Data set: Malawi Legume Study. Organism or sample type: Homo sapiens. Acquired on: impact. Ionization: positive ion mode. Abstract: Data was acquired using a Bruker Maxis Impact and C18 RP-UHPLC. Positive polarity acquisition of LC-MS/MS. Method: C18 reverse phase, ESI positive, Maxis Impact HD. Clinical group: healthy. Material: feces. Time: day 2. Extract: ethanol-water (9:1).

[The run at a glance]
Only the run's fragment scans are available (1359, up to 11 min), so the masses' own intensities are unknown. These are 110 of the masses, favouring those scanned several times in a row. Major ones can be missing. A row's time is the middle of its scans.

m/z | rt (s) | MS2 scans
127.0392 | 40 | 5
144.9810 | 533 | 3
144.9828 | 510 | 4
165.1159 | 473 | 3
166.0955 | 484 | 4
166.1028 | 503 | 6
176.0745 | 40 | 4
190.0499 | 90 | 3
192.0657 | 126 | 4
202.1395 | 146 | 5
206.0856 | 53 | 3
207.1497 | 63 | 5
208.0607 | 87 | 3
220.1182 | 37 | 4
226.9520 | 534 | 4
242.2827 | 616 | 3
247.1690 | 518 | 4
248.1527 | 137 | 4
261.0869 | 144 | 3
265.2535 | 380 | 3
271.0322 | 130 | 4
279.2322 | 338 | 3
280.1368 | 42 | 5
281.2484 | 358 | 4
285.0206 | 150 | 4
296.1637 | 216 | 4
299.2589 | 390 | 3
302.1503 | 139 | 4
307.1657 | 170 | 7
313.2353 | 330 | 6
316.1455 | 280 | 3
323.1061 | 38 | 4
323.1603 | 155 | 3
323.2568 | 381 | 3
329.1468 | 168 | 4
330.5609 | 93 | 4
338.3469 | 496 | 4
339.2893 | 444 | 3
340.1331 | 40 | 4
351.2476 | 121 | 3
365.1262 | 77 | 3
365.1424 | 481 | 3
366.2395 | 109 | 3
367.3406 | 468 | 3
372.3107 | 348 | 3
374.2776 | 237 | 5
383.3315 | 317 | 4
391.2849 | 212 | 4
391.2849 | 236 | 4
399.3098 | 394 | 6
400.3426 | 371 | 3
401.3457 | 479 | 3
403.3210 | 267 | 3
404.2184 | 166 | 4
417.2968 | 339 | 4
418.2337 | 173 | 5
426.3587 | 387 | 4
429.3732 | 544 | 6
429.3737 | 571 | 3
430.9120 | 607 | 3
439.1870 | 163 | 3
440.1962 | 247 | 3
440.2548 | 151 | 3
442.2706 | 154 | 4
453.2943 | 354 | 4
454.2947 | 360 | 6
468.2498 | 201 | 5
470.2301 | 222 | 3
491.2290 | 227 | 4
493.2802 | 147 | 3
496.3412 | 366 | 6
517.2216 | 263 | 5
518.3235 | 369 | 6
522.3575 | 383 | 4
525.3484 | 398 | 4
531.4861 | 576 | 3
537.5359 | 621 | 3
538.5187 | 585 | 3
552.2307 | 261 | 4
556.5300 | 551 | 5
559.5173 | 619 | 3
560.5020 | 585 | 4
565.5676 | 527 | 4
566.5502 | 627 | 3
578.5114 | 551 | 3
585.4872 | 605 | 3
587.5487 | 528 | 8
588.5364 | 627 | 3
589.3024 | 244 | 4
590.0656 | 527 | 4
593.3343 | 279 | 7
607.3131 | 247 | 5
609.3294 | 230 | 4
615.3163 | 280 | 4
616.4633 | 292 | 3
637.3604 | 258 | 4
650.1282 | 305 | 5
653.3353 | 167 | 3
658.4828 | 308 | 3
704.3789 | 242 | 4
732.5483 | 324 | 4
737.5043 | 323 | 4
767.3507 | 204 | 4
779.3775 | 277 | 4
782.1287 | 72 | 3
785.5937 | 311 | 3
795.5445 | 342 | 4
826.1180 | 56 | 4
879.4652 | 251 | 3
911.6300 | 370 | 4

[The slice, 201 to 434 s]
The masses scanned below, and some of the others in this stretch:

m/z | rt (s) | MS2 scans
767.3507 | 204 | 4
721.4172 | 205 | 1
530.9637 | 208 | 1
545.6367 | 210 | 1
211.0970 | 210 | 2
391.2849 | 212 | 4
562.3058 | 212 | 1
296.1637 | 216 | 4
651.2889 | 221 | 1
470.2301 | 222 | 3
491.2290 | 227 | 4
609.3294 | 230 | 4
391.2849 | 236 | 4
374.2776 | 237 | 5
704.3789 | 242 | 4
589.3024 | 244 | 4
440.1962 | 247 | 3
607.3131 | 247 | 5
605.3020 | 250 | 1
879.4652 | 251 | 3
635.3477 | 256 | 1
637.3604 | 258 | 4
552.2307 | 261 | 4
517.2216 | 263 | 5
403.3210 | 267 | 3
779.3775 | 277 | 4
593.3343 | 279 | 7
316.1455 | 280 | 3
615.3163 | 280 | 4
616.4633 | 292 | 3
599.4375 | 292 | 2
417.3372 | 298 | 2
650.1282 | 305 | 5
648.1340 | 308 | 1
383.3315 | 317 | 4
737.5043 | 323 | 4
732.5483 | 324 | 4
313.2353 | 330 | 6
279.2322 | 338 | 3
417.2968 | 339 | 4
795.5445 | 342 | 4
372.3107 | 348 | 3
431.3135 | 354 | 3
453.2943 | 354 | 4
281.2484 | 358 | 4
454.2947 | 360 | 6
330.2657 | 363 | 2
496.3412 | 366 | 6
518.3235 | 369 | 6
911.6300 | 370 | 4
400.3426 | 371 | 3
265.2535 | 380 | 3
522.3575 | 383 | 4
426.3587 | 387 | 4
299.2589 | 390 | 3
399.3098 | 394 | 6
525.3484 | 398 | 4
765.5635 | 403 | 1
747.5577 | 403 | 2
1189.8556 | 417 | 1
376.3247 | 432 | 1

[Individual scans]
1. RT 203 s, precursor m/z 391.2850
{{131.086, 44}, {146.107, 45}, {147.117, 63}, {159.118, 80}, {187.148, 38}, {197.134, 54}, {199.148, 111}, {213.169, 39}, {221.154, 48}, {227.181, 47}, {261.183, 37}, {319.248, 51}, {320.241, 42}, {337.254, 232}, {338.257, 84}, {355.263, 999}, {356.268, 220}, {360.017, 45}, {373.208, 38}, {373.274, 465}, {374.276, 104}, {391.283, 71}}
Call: Formula C24H38O4, ion [M+H]+. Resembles 3a,7k-chenodeoxy-cholic-acid (CC(CCC(=O)O)C1CCC2C3C(=O)CC4CC(O)CCC4(C)C3CCC12C) but not peak for peak; possibly an isomer. (Lipids and lipid-like molecules > Steroids and steroid derivatives).
Peak assignments: m/z 199.148 C15H19+ | m/z 227.181 C17H23+ | m/z 337.254 C24H33O+ (loss of 3 H2O) | m/z 355.263 C24H35O2+ (loss of 2 H2O) | m/z 373.274 C24H37O3+ (loss of H2O) | m/z 391.283 C24H39O4+ precursor

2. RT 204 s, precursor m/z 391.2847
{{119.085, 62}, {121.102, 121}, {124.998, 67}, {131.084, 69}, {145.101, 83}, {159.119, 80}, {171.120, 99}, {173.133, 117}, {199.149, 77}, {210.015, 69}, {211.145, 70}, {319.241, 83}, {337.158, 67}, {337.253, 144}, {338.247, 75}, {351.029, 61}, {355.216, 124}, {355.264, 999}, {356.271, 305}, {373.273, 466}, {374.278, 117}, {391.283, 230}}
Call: Ion formula C24H39O4+; adduct and structure open. Class: Steroids and steroid derivatives.
Peak assignments: m/z 119.085 C9H11+ | m/z 121.102 C9H13+ | m/z 131.084 C10H11+ | m/z 145.101 C11H13+ | m/z 173.133 C13H17+ | m/z 199.149 C15H19+ | m/z 319.241 C24H31+ | m/z 337.253 C24H33O+ (loss of 3 H2O) | m/z 355.264 C24H35O2+ (loss of 2 H2O) | m/z 373.273 C24H37O3+ (loss of H2O) | m/z 391.283 C24H39O4+ precursor

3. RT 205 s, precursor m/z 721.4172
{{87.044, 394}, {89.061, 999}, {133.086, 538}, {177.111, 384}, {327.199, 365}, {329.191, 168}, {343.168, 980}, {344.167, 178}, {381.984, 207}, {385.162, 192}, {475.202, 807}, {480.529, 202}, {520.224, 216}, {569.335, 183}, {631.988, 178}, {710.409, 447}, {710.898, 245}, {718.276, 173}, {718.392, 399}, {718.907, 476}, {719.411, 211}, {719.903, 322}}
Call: Small ions: 89.061 C4H9O2+, 87.044 C4H7O2+. Often a marker: 89.061 (polyethylene glycol unit); isomers are possible. No confident formula. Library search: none.

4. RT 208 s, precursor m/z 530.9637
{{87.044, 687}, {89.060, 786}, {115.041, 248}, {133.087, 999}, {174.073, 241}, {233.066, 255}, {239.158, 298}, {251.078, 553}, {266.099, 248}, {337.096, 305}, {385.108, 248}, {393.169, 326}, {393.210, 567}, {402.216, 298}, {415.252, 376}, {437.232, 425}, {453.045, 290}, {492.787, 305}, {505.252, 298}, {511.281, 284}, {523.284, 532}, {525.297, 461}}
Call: Small ions: 89.060 C4H9O2+, 87.044 C4H7O2+. Often a marker: 89.060 (polyethylene glycol unit); isomers are possible. No confident formula. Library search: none.

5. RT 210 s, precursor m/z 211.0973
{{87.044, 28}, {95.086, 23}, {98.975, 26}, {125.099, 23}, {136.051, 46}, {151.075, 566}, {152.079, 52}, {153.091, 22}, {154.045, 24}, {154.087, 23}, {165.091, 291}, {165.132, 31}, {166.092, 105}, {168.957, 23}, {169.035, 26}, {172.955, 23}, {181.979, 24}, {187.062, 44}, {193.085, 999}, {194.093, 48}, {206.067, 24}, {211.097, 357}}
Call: Ion C11H15O4+, likely [M+H]+ of C11H14O4; structure open. Class: Phenylpropanoic acids.
Peak assignments: m/z 151.075 C9H11O2+ (loss of C2H4O2) | m/z 165.091 C10H13O2+ (loss of CH2O2) | m/z 193.085 C11H13O3+ (loss of H2O) | m/z 211.097 C11H15O4+ precursor
Candidates for C11H14O4 [M+H]+, with the chance of each: 3-(3,5-dimethoxyphenyl)propanoic acid, COc1cc(CCC(=O)O)cc(OC)c1 0.38 | something else 0.62

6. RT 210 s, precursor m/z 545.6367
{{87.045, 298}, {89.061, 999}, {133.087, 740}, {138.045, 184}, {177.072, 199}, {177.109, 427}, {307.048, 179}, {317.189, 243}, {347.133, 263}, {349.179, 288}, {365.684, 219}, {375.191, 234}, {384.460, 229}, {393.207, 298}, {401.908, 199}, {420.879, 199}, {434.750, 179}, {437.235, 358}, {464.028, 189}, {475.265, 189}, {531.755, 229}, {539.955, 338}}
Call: Small ions: 89.061 C4H9O2+, 87.045 C4H7O2+. Often a marker: 89.061 (polyethylene glycol unit); isomers are possible. No confident formula. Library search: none.

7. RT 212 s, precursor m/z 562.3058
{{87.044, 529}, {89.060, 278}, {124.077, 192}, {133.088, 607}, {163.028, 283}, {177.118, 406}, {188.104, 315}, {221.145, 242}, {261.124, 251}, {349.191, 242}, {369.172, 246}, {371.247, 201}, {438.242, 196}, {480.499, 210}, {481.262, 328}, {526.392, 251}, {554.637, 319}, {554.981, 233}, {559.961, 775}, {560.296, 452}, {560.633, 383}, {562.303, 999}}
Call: Small ions: 89.060 C4H9O2+, 87.044 C4H7O2+. Often a marker: 89.060 (polyethylene glycol unit); isomers are possible. No confident formula. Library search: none.

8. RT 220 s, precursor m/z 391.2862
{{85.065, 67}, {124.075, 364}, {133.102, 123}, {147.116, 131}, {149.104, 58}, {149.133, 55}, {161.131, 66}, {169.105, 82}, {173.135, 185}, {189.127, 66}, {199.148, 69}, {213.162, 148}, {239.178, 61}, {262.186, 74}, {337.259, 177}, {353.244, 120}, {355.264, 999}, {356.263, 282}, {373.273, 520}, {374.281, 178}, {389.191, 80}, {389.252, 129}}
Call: Ion formula C24H39O4+; adduct and structure open. Class: Steroids and steroid derivatives.
Peak assignments: m/z 85.065 C5H9O+ | m/z 133.102 C10H13+ | m/z 147.116 C11H15+ | m/z 149.133 C11H17+ | m/z 189.127 C13H17O+ | m/z 199.148 C15H19+ | m/z 213.162 C16H21+ | m/z 355.264 C24H35O2+ (loss of 2 H2O) | m/z 373.273 C24H37O3+ (loss of H2O)

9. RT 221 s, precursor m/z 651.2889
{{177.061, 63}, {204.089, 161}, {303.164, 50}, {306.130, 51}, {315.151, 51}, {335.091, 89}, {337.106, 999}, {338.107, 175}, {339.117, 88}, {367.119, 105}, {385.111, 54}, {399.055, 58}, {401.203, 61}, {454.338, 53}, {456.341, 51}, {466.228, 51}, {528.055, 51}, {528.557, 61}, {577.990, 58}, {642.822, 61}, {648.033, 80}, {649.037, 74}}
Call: Tentative composition C30H43N4O12+.
Peak assignments: m/z 177.061 C4H9N4O4+ | m/z 303.164 C12H23N4O5+ | m/z 306.130 C11H20N3O7+ | m/z 367.119 C21H19O6+ | m/z 399.055 C16H15O12+ | m/z 466.228 C20H36NO11+

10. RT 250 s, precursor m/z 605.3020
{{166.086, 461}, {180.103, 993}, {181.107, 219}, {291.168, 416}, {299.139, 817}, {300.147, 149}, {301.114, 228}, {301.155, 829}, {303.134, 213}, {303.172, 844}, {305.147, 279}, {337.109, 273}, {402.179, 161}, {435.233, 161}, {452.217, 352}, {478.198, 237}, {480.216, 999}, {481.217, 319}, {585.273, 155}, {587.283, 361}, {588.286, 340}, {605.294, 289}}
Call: Ion C33H41N4O7+, likely [M+H]+ of C33H40N4O7; structure open. Class: Tetrapyrroles and derivatives.
Peak assignments: m/z 166.086 C9H12NO2+ | m/z 180.103 C10H14NO2+ | m/z 299.139 C17H19N2O3+ | m/z 301.114 C11H17N4O6+ | m/z 301.155 C17H21N2O3+ | m/z 303.134 C16H19N2O4+ | m/z 303.172 C17H23N2O3+ | m/z 305.147 C11H21N4O6+ | m/z 337.109 C20H17O5+ | m/z 435.233 C31H31O2+ | m/z 452.217 C25H30N3O5+ | m/z 587.283 C33H39N4O6+ (loss of H2O) | m/z 605.294 C33H41N4O7+ precursor

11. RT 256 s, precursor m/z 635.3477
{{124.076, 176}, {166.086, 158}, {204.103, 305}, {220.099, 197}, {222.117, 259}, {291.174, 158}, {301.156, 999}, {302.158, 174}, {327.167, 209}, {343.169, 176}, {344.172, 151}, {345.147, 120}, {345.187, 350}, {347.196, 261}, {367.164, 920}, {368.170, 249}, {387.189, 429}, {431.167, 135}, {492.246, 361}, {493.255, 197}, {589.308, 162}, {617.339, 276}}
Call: C38H46F3N2O3+ fits the precursor's mass; [M+H]+ of C38H45F3N2O3. Structure not assigned.
Peak assignments: m/z 301.156 C17H21N2O3+ | m/z 493.255 C31H35F2O3+ | m/z 589.308 C36H40F3N2O2+ (loss of C2H6O) | m/z 617.339 C38H44F3N2O2+ (loss of H2O)

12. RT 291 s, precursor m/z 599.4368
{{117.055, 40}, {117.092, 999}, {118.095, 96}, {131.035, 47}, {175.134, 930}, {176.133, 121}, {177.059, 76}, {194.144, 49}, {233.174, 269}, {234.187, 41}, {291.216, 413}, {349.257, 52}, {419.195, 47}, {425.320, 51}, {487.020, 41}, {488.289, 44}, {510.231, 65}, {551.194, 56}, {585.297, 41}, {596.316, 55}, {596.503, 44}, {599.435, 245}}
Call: PPG (10), CC(O)COC(C)COC(C)COC(C)COC(C)COC(C)COC(C)COC(C)COC(C)COC(C)CO or a close isomer (C30H62O11, [M+H]+). Class: Organooxygen compounds.
Peak assignments: m/z 117.055 C5H9O3+ | m/z 117.092 C6H13O2+ | m/z 131.035 C5H7O4+ | m/z 175.134 C9H19O3+ | m/z 233.174 C12H25O4+ | m/z 291.216 C15H31O5+ | m/z 349.257 C18H37O6+ | m/z 599.435 C30H63O11+ precursor
Candidates for C30H62O11 [M+H]+, with the chance of each: PPG (10), CC(O)COC(C)COC(C)COC(C)COC(C)COC(C)COC(C)COC(C)COC(C)COC(C)CO 0.42 | CC(O)COC(C)COC(C)COC(C)COC(C)COCC(C)OCC(C)OCC(C)OCC(C)OCC(C)O 0.13 | something else 0.45

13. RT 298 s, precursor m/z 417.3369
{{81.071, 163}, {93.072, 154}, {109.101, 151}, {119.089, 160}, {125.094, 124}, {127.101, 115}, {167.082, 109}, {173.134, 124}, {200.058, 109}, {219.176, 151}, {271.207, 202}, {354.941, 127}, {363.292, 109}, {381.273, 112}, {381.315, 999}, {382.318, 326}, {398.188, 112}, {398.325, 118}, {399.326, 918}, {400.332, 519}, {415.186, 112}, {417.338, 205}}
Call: Ion formula C27H45O3+; adduct and structure open.
Peak assignments: m/z 109.101 C8H13+ | m/z 173.134 C13H17+ | m/z 219.176 C15H23O+ | m/z 271.207 C19H27O+ | m/z 363.292 C23H39O3+ (loss of C4H6) | m/z 381.315 C27H41O+ (loss of 2 H2O) | m/z 399.326 C27H43O2+ (loss of H2O) | m/z 417.338 C27H45O3+ precursor
Candidates for C27H44O3 [M+H]+, with the chance of each: Secalciferol, C=C1CCC(O)CC1=CC=C1CCCC2(C)C1CCC2C(C)CCC(O)C(C)(C)O 0.34 | 5alpha,8alpha-epidioxycholest-6-en-3beta-ol, CC(C)CCCC(C)C1CCC2C1(C)CCC1C23C=CC2(CC(O)CCC12C)OO3 0.08 | something else 0.58

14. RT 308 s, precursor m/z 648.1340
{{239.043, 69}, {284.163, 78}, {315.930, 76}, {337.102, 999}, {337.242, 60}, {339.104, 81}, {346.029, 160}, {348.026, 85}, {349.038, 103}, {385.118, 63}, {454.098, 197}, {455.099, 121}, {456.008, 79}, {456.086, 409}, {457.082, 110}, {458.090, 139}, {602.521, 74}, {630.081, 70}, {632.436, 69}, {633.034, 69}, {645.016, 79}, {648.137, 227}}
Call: Candidate ion formulas, none certain: C24H30N3O16S+ 0.11; C32H26NO14+ 0.10. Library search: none.

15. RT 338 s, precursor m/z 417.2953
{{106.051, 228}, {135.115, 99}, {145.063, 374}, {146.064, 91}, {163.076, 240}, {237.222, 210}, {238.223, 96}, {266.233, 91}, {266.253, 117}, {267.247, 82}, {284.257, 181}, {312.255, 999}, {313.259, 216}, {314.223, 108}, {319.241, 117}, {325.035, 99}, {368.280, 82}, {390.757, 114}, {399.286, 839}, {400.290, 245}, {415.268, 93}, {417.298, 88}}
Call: Ion C21H41N2O6+, likely [M+H]+ of C21H40N2O6; structure open. Class: Carboxylic acids and derivatives.
Peak assignments: m/z 106.051 C3H8NO3+ | m/z 163.076 C10H11O2+ | m/z 237.222 C16H29O+ | m/z 284.257 C17H34NO2+ | m/z 312.255 C18H34NO3+ | m/z 399.286 C21H39N2O5+ (loss of H2O) | m/z 417.298 C21H41N2O6+ precursor
Candidates for C21H40N2O6 [M+H]+, with the chance of each: CCCCCCCCCCCCCC(O)CC(=O)NCC(=O)NC(CO)C(=O)O (in silico) 0.20 | CC(C)CCCCCCCCCCC(O)CC(=O)NCC(=O)NC(CO)C(=O)O (in silico) 0.04 | something else 0.76

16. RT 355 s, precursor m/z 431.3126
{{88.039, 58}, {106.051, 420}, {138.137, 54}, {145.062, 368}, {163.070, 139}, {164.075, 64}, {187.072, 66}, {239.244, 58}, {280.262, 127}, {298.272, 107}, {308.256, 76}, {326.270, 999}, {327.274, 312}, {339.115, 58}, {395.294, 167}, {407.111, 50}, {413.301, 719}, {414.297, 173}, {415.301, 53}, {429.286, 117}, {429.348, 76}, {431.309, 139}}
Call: Ion C22H43N2O6+, likely [M+H]+ of C22H42N2O6; structure open. Class: Carboxylic acids and derivatives.
Peak assignments: m/z 88.039 C3H6NO2+ | m/z 145.062 C5H9N2O3+ | m/z 163.070 C5H11N2O4+ | m/z 187.072 C7H11N2O4+ | m/z 280.262 C18H34NO+ | m/z 298.272 C18H36NO2+ | m/z 326.270 C19H36NO3+ | m/z 413.301 C22H41N2O5+ (loss of H2O) | m/z 431.309 C22H43N2O6+ precursor
Candidates for C22H42N2O6 [M+H]+, with the chance of each: N-3-hydroxy-13-methyl-hexadecanoyl glycyl-serine, CC(C)CCCCCCCCCCCC(O)CC(=O)NCC(=O)NC(CO)C(=O)O 0.46 | CCCCCCCCCCCCCCC(O)CC(=O)NCC(=O)NC(CO)C(=O)O (in silico) 0.04 | something else 0.50

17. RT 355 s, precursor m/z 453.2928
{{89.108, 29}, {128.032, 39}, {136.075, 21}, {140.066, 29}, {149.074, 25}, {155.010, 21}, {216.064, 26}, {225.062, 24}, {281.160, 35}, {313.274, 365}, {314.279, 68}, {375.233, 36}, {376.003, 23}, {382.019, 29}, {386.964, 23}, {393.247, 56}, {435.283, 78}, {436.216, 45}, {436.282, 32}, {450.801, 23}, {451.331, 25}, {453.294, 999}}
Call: Comes out with scan 16, and together they fit one molecule, C22H42N2O6, as [M+H]+ there and [M+Na]+ here. The ion is then C22H42N2NaO6+.
Peak assignments: m/z 89.108 C4H13N2+ | m/z 128.032 C3H7NNaO3+ | m/z 136.075 C8H10NO+ | m/z 313.274 C19H37O3+ | m/z 435.283 C22H40N2NaO5+ (loss of H2O) | m/z 453.294 C22H42N2NaO6+ precursor

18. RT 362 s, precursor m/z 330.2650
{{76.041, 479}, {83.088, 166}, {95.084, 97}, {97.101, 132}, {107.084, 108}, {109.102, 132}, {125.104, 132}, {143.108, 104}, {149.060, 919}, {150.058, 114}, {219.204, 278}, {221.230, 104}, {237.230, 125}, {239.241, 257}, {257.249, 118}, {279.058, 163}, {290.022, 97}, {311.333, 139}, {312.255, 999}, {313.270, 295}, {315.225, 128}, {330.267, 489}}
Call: Ion formula C18H36NO4+; adduct and structure open.
Peak assignments: m/z 76.041 C2H6NO2+ | m/z 97.101 C7H13+ | m/z 107.084 C8H11+ | m/z 109.102 C8H13+ | m/z 149.060 C9H9O2+ | m/z 257.249 C16H33O2+ (loss of C2H3NO2) | m/z 312.255 C18H34NO3+ (loss of H2O) | m/z 330.267 C18H36NO4+ precursor

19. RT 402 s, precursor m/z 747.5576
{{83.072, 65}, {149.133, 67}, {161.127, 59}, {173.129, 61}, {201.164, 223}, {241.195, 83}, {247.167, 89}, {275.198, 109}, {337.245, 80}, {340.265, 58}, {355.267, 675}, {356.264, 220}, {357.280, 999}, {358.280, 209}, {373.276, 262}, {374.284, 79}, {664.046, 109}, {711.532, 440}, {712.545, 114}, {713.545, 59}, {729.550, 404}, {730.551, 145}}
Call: Tentative composition C48H75O6+.
Peak assignments: m/z 149.133 C11H17+ | m/z 201.164 C15H21+ | m/z 241.195 C18H25+ | m/z 357.280 C24H37O2+ | m/z 373.276 C24H37O3+ | m/z 711.532 C48H71O4+ (loss of 2 H2O) | m/z 729.550 C48H73O5+ (loss of H2O)

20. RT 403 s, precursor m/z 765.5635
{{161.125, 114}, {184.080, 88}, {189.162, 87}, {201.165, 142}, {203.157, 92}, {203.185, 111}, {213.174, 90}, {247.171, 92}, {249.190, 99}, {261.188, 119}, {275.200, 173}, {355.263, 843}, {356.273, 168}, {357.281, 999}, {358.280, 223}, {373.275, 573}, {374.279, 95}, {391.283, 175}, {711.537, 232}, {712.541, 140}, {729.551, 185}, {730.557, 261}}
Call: Ion formula C48H77O7+; adduct and structure open. Class: Steroids and steroid derivatives.
Peak assignments: m/z 201.165 C15H21+ | m/z 247.171 C16H23O2+ | m/z 275.200 C18H27O2+ | m/z 355.263 C24H35O2+ | m/z 357.281 C24H37O2+ | m/z 373.275 C24H37O3+ | m/z 391.283 C24H39O4+ | m/z 711.537 C48H71O4+ (loss of 3 H2O) | m/z 729.551 C48H73O5+ (loss of 2 H2O)
Candidates, with the chance of each: CC(CCC(=O)O)C1CCC2C3C(O)CC4CC(OC(=O)CCC(C)C5CCC6C7C(O)CC8CC(O)CCC8(C)C7CC(O)C56C)CCC4(C)C3CCC12C as [M+H-H2O]+ 0.14 | CC(CCC(=O)OC1CCC2(C)C(C1)CC(O)C1C2CCC2(C)C(C(C)CCC(=O)O)CCC12)C1CCC2C3C(O)CC4CC(=O)CCC4(C)C3CCC12C as [M+H]+ (in silico) 0.08 | CC(CCC(=O)OC1CCC2(C)C(C1)CC(O)C1C2CC(O)C2(C)C(C(C)CCC(=O)O)CCC12)C1CCC2C3C(O)CC4CC(O)CCC4(C)C3CCC12C as [M+H-H2O]+ 0.06 | something else 0.72

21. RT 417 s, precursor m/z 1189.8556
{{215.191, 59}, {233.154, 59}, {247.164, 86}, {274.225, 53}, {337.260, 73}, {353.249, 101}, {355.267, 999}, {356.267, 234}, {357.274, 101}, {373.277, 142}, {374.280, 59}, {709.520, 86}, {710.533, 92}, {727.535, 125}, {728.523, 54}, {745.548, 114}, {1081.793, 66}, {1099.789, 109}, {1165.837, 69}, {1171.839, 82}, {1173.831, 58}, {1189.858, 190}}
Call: Tentative composition C72H117O13+. Much of the strong signal is not assigned to this ion.

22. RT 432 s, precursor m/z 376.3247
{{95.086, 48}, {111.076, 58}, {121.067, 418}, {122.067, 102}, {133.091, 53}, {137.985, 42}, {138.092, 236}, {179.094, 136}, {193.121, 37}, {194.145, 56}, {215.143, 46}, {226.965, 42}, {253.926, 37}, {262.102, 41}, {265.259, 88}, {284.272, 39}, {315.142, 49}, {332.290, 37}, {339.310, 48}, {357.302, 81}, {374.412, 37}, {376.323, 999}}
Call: Tentative composition C24H42NO2+. This scan alone may not settle the call.

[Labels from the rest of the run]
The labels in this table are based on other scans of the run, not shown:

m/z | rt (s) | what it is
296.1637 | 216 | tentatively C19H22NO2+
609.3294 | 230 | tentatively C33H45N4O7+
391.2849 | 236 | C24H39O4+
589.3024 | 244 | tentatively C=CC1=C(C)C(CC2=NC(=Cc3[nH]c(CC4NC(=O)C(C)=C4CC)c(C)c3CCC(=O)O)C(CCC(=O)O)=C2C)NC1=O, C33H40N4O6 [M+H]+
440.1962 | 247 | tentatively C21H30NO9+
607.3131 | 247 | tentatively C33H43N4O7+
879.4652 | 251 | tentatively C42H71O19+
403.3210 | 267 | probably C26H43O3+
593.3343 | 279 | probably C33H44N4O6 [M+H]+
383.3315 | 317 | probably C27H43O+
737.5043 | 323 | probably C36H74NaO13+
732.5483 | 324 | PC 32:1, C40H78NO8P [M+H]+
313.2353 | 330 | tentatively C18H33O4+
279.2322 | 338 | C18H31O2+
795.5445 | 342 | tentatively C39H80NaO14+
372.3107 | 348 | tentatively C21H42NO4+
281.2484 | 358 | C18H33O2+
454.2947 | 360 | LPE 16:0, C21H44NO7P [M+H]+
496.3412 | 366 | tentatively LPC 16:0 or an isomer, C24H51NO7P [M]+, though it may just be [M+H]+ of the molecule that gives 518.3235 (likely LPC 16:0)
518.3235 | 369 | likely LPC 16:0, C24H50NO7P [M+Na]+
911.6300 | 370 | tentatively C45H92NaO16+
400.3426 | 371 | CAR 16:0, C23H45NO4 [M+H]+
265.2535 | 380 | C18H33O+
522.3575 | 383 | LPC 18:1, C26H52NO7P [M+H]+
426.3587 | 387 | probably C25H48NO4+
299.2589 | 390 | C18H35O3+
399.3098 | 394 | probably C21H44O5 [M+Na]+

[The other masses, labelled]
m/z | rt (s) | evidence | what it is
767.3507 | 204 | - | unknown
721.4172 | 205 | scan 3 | unknown
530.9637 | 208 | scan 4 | unknown
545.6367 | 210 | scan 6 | unknown
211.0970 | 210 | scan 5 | probably C11H14O4 [M+H]+
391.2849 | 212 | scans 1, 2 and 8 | tentatively 3a,7k-chenodeoxy-cholic-acid or an isomer, C24H38O4 [M+H]+
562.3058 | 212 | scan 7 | unknown
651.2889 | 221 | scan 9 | tentatively C30H43N4O12+
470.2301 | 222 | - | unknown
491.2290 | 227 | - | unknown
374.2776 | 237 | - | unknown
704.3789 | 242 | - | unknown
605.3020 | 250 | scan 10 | probably C33H40N4O7 [M+H]+
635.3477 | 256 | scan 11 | probably C38H45F3N2O3 [M+H]+
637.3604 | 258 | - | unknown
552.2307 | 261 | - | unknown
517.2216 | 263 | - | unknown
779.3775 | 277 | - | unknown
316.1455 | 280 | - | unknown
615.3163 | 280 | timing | probably [M+Na]+ of the molecule that gives 593.3343 (C33H44N4O6)
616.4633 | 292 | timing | probably [M+NH4]+ of the molecule that gives 599.4375 (PPG (10) or an isomer), usually a lab contaminant
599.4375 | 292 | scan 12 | PPG (10) or an isomer, C30H62O11 [M+H]+, usually a lab contaminant
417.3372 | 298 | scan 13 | C27H45O3+
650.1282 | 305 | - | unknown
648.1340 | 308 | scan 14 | unknown
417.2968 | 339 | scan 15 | probably C21H40N2O6 [M+H]+
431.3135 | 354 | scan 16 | probably C22H42N2O6 [M+H]+
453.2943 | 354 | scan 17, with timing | probably [M+Na]+ of the molecule that gives 431.3135 (C22H42N2O6)
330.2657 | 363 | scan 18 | C18H36NO4+
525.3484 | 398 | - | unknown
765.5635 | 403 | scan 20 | C48H77O7+
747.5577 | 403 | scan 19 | tentatively C48H75O6+
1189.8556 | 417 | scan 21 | tentatively C72H117O13+ (the spectrum may be mixed)
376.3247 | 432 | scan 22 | tentatively C24H42NO2+

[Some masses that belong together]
- At 279 s, 2 masses probably come from one molecule, C33H44N4O6: 593.3343 [M+H]+ and 615.3163 [M+Na]+.
- At 292 s, 2 masses probably come from one molecule, PPG (10) or an isomer (C30H62O11), usually a lab contaminant: 599.4375 [M+H]+ and 616.4633 [M+NH4]+.
- At 354 s, 2 masses probably come from one molecule, C22H42N2O6: 431.3135 [M+H]+ and 453.2943 [M+Na]+.